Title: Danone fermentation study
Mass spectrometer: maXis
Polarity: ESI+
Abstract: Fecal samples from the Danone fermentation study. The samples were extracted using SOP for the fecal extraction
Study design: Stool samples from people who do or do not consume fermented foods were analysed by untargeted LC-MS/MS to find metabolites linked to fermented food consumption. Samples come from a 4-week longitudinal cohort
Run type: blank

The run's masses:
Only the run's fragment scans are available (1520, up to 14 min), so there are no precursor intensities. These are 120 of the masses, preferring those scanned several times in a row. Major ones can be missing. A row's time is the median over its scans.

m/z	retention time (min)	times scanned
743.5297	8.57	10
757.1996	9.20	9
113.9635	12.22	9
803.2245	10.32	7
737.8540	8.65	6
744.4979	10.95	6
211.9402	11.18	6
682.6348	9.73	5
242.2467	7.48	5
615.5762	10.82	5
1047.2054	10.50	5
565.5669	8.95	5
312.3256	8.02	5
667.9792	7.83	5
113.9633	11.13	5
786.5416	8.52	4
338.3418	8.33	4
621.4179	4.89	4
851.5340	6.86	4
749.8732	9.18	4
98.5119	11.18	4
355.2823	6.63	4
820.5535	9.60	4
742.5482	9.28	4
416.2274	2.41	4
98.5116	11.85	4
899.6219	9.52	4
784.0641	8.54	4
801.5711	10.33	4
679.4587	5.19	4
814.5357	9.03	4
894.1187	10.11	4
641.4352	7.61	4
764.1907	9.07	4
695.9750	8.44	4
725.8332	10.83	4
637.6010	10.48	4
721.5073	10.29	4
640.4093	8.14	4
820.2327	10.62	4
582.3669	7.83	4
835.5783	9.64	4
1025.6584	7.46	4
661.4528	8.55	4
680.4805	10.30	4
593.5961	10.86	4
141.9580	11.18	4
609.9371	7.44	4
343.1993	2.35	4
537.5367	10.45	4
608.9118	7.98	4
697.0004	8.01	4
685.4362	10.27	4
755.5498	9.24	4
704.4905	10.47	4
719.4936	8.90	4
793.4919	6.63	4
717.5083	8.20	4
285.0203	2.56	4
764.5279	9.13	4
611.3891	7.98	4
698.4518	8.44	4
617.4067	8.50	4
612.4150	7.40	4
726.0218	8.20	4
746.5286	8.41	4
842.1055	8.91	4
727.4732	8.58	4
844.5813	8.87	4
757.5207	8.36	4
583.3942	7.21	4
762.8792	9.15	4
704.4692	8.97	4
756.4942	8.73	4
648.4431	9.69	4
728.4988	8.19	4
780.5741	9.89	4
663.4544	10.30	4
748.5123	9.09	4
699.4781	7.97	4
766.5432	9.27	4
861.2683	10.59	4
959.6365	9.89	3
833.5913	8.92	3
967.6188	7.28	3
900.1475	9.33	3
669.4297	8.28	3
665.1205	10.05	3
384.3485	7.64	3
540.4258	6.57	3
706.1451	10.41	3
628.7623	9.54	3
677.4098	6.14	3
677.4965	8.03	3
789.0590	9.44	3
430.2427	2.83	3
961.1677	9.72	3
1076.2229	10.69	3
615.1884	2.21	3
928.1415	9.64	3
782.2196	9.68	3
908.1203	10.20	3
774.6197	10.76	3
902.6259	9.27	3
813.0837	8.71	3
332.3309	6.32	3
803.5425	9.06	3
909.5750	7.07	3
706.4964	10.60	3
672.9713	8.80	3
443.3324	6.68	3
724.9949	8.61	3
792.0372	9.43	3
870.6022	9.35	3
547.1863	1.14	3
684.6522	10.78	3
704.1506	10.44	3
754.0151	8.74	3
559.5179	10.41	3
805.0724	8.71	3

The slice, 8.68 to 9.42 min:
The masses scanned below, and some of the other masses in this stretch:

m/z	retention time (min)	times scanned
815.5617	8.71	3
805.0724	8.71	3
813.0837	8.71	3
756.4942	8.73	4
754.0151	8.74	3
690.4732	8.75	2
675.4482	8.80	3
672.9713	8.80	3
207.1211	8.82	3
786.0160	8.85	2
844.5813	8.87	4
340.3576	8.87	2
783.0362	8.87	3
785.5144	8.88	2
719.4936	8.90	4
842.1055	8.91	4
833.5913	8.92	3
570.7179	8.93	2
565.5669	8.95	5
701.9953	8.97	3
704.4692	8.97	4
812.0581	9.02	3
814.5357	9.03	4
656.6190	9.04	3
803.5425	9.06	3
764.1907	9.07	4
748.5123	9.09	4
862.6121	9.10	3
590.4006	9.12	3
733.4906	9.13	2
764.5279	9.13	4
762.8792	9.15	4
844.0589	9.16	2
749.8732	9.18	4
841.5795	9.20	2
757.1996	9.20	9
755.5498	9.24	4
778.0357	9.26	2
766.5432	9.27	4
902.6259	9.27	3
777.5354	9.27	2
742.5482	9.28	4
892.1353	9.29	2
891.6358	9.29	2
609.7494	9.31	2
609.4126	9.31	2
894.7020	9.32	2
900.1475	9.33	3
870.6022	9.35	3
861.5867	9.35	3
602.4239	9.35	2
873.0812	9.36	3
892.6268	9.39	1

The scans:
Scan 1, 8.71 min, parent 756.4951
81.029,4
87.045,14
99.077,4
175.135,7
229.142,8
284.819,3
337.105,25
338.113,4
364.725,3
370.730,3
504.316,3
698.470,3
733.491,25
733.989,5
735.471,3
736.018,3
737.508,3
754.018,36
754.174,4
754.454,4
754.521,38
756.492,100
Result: By mass alone: 87.045 C4H7O2+.

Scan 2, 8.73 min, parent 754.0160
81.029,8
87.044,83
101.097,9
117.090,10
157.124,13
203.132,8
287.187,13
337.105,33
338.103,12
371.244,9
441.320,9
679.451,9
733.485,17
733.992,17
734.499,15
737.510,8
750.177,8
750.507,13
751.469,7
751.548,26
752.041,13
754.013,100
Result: By mass alone: 101.097 C6H13O+, 87.044 C4H7O2+.

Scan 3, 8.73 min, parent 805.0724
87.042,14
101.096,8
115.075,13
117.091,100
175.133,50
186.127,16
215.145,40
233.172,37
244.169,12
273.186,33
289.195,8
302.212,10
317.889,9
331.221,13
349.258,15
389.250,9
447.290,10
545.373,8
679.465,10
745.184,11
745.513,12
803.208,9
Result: By mass alone: 101.096 C6H13O+.

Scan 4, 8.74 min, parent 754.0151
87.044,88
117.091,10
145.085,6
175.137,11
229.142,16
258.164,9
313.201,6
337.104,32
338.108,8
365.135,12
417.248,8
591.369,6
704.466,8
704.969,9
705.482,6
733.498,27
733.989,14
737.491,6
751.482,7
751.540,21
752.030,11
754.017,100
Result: By mass alone: 117.091 C6H13O2+, 87.044 C4H7O2+.

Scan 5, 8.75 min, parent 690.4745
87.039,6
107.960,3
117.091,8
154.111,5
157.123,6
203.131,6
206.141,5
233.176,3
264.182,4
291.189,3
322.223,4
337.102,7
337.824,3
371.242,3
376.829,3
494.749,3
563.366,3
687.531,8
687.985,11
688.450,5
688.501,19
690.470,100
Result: By mass alone: 157.123 C9H17O2+, 117.091 C6H13O2+.

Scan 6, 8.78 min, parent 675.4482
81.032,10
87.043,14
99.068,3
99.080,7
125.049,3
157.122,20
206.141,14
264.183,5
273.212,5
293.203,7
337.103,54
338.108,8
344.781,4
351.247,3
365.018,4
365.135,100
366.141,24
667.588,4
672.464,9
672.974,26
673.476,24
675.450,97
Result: By mass alone: 99.080 C6H11O+, 87.043 C4H7O2+.

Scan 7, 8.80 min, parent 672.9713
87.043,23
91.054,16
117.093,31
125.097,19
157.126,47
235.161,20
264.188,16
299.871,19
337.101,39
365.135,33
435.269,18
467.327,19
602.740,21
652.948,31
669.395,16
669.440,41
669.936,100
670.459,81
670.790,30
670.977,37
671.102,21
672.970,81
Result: By mass alone: 125.097 C8H13O+, 91.054 C7H7+.

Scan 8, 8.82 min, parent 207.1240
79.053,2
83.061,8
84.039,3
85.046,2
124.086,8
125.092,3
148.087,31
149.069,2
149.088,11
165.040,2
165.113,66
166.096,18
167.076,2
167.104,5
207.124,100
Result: C10H15N4O+; most likely C10H14N4O as [M+H]+. No structure assigned. This scan alone may not settle the call.
Peaks: 83.061 = C4H7N2+; 148.087 = C8H10N3+; 165.113 = C8H13N4+; 207.124 = precursor

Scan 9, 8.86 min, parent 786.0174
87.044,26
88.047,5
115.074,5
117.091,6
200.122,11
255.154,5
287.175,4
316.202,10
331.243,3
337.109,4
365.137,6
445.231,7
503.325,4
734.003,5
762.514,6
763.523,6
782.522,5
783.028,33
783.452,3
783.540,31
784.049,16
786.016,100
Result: By mass alone: 117.091 C6H13O2+, 87.044 C4H7O2+.

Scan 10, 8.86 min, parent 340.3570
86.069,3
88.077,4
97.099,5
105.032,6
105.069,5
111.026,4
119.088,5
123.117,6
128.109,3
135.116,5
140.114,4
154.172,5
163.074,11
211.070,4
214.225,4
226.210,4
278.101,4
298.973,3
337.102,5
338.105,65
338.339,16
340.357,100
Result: By mass alone: 135.116 C10H15+, 123.117 C9H15+, 105.069 C8H9+.

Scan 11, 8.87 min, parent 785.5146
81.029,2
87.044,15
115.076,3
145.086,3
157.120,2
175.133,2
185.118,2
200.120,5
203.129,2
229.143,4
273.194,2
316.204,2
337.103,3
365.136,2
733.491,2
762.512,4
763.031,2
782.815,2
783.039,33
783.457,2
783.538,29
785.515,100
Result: By mass alone: 115.076 C6H11O2+, 87.044 C4H7O2+.

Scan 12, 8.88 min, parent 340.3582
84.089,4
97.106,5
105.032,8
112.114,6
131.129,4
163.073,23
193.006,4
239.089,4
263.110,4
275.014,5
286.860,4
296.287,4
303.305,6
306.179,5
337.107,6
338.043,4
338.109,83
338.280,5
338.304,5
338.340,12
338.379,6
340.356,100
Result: Best ion formula, uncertain: C22H46NO+. The call may need more than this one scan.

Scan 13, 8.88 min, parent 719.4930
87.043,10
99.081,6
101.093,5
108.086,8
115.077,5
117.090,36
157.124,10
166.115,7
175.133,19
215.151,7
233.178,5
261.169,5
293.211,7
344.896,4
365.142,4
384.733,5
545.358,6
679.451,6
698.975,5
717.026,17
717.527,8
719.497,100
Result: By mass alone: 99.081 C6H11O+, 87.043 C4H7O2+.

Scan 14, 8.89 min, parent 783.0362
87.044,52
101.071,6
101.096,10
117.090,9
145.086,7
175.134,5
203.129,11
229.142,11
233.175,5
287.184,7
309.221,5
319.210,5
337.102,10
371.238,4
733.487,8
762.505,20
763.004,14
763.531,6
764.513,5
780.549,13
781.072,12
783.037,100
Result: By mass alone: 101.096 C6H13O+, 101.071 C4H9N2O+, 87.044 C4H7O2+.

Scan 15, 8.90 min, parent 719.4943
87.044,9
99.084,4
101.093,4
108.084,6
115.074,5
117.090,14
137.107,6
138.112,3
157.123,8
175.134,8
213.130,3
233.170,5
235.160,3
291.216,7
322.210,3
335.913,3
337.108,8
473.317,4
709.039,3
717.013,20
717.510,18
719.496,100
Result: By mass alone: 137.107 C8H13N2+, 87.044 C4H7O2+.

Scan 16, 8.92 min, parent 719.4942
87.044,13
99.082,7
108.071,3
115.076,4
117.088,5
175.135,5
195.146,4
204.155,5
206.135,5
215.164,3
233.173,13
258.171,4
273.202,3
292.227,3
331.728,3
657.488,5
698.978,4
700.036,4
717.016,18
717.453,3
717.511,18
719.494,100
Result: By mass alone: 115.076 C6H11O2+, 87.044 C4H7O2+.

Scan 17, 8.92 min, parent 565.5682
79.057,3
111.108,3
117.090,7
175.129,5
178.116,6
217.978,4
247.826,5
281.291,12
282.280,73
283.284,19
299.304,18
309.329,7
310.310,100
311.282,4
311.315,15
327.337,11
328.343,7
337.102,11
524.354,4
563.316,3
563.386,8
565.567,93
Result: [M+H]+ of C36H72N2O2; a weak lead is N-[2-(hexadecanoylamino)ethyl]octadecanamide, CCCCCCCCCCCCCCCCCC(=O)NCCNC(=O)CCCCCCCCCCCCCCC or something close to it. This scan alone may not settle the call.
Peaks: 117.090 = C6H13O2+; 282.280 = C18H36NO+; 299.304 = C18H39N2O+; 310.310 = C20H40NO+; 327.337 = C20H43N2O+; 565.567 = precursor

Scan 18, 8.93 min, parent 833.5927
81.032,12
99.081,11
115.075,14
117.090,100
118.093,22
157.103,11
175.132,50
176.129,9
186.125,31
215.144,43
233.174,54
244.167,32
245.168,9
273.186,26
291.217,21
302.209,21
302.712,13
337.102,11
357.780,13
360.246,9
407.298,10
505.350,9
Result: By mass alone: 115.075 C6H11O2+, 99.081 C6H11O+.

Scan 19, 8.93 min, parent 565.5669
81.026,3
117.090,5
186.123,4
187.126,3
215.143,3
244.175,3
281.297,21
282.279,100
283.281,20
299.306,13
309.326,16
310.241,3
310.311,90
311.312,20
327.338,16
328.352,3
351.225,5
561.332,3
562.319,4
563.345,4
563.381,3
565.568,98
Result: [M+H]+ of C36H72N2O2; probably N-[2-(hexadecanoylamino)ethyl]octadecanamide, CCCCCCCCCCCCCCCCCC(=O)NCCNC(=O)CCCCCCCCCCCCCCC or a near isomer.
Peaks: 282.279 = C18H36NO+; 299.306 = C18H39N2O+; 309.326 = C20H41N2+; 310.311 = C20H40NO+; 327.338 = C20H43N2O+; 565.568 = precursor

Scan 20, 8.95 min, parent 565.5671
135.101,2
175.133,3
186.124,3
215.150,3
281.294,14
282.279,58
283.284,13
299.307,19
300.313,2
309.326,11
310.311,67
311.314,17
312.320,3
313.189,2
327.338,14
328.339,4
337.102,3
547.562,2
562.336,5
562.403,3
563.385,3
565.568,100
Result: [M+H]+ of C36H72N2O2; probably N-[2-(hexadecanoylamino)ethyl]octadecanamide, CCCCCCCCCCCCCCCCCC(=O)NCCNC(=O)CCCCCCCCCCCCCCC or a near isomer.
Peaks: 281.294 = C18H37N2+; 282.279 = C18H36NO+; 299.307 = C18H39N2O+; 309.326 = C20H41N2+; 310.311 = C20H40NO+; 327.338 = C20H43N2O+; 565.568 = precursor

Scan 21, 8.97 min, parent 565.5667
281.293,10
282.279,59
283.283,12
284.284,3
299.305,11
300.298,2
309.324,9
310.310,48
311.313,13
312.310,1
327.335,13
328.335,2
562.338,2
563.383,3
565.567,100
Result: [M+H]+ of C36H72N2O2; probably N-[2-(hexadecanoylamino)ethyl]octadecanamide, CCCCCCCCCCCCCCCCCC(=O)NCCNC(=O)CCCCCCCCCCCCCCC or a near isomer. Class: Fatty Acyls.
Peaks: 281.293 = C18H37N2+; 282.279 = C18H36NO+; 299.305 = C18H39N2O+; 309.324 = C20H41N2+; 310.310 = C20H40NO+; 327.335 = C20H43N2O+; 565.567 = precursor

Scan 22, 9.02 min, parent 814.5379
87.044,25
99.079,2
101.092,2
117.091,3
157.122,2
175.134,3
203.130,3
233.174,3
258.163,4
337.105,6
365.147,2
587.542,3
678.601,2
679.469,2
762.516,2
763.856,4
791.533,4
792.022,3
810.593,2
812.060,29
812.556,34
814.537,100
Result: By mass alone: 157.122 C9H17O2+, 87.044 C4H7O2+.

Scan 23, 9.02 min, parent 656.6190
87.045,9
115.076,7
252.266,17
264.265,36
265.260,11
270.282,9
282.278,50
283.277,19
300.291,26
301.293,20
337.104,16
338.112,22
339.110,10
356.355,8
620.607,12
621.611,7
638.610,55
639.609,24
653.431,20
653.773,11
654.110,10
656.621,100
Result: Composition C40H82NO5+; not identified further. This scan alone may not settle the call.

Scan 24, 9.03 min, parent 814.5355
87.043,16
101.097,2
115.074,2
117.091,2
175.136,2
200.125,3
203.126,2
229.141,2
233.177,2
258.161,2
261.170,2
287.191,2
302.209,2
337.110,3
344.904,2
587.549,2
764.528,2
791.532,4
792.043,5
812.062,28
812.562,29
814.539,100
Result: By mass alone: 101.097 C6H13O+, 87.043 C4H7O2+.

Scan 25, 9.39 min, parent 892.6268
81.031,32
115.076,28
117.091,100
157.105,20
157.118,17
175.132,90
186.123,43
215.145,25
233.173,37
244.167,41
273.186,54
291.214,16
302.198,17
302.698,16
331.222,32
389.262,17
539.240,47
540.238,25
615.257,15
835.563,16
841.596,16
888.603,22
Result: By mass alone: 117.091 C6H13O2+, 115.076 C6H11O2+.

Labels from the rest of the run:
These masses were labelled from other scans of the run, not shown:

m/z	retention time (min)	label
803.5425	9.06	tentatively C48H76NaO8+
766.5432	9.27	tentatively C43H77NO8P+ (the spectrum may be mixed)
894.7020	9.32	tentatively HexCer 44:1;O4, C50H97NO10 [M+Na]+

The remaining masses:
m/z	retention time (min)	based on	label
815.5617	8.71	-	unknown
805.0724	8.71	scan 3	unknown
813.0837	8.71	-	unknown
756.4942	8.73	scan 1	unknown
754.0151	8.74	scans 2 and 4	unknown
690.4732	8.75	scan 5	unknown
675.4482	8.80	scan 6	unknown
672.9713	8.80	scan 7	unknown
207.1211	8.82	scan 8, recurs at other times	probably C10H14N4O [M+H]+ (perhaps background, or a peak's tail)
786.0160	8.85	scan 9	unknown
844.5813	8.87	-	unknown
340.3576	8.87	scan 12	tentatively C22H46NO+
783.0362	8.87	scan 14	unknown
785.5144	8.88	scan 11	unknown
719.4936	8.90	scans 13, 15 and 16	unknown
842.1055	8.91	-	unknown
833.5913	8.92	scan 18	unknown
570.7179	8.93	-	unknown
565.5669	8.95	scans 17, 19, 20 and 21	likely N-[2-(hexadecanoylamino)ethyl]octadecanamide or an isomer, C36H72N2O2 [M+H]+, usually a lab contaminant
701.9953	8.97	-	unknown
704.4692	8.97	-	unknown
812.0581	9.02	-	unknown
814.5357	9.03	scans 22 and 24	unknown
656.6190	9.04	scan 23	probably C40H82NO5+
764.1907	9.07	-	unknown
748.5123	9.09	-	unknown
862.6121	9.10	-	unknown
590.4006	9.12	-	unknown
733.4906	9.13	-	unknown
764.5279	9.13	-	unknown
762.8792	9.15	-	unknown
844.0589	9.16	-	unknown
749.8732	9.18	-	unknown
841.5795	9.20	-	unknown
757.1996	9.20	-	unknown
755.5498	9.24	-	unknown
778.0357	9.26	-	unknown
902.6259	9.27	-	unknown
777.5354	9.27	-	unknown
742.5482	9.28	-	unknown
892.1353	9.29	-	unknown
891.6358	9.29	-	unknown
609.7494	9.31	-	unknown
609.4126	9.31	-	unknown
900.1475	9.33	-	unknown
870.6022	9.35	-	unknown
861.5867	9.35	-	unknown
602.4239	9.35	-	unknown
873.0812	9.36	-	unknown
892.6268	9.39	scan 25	unknown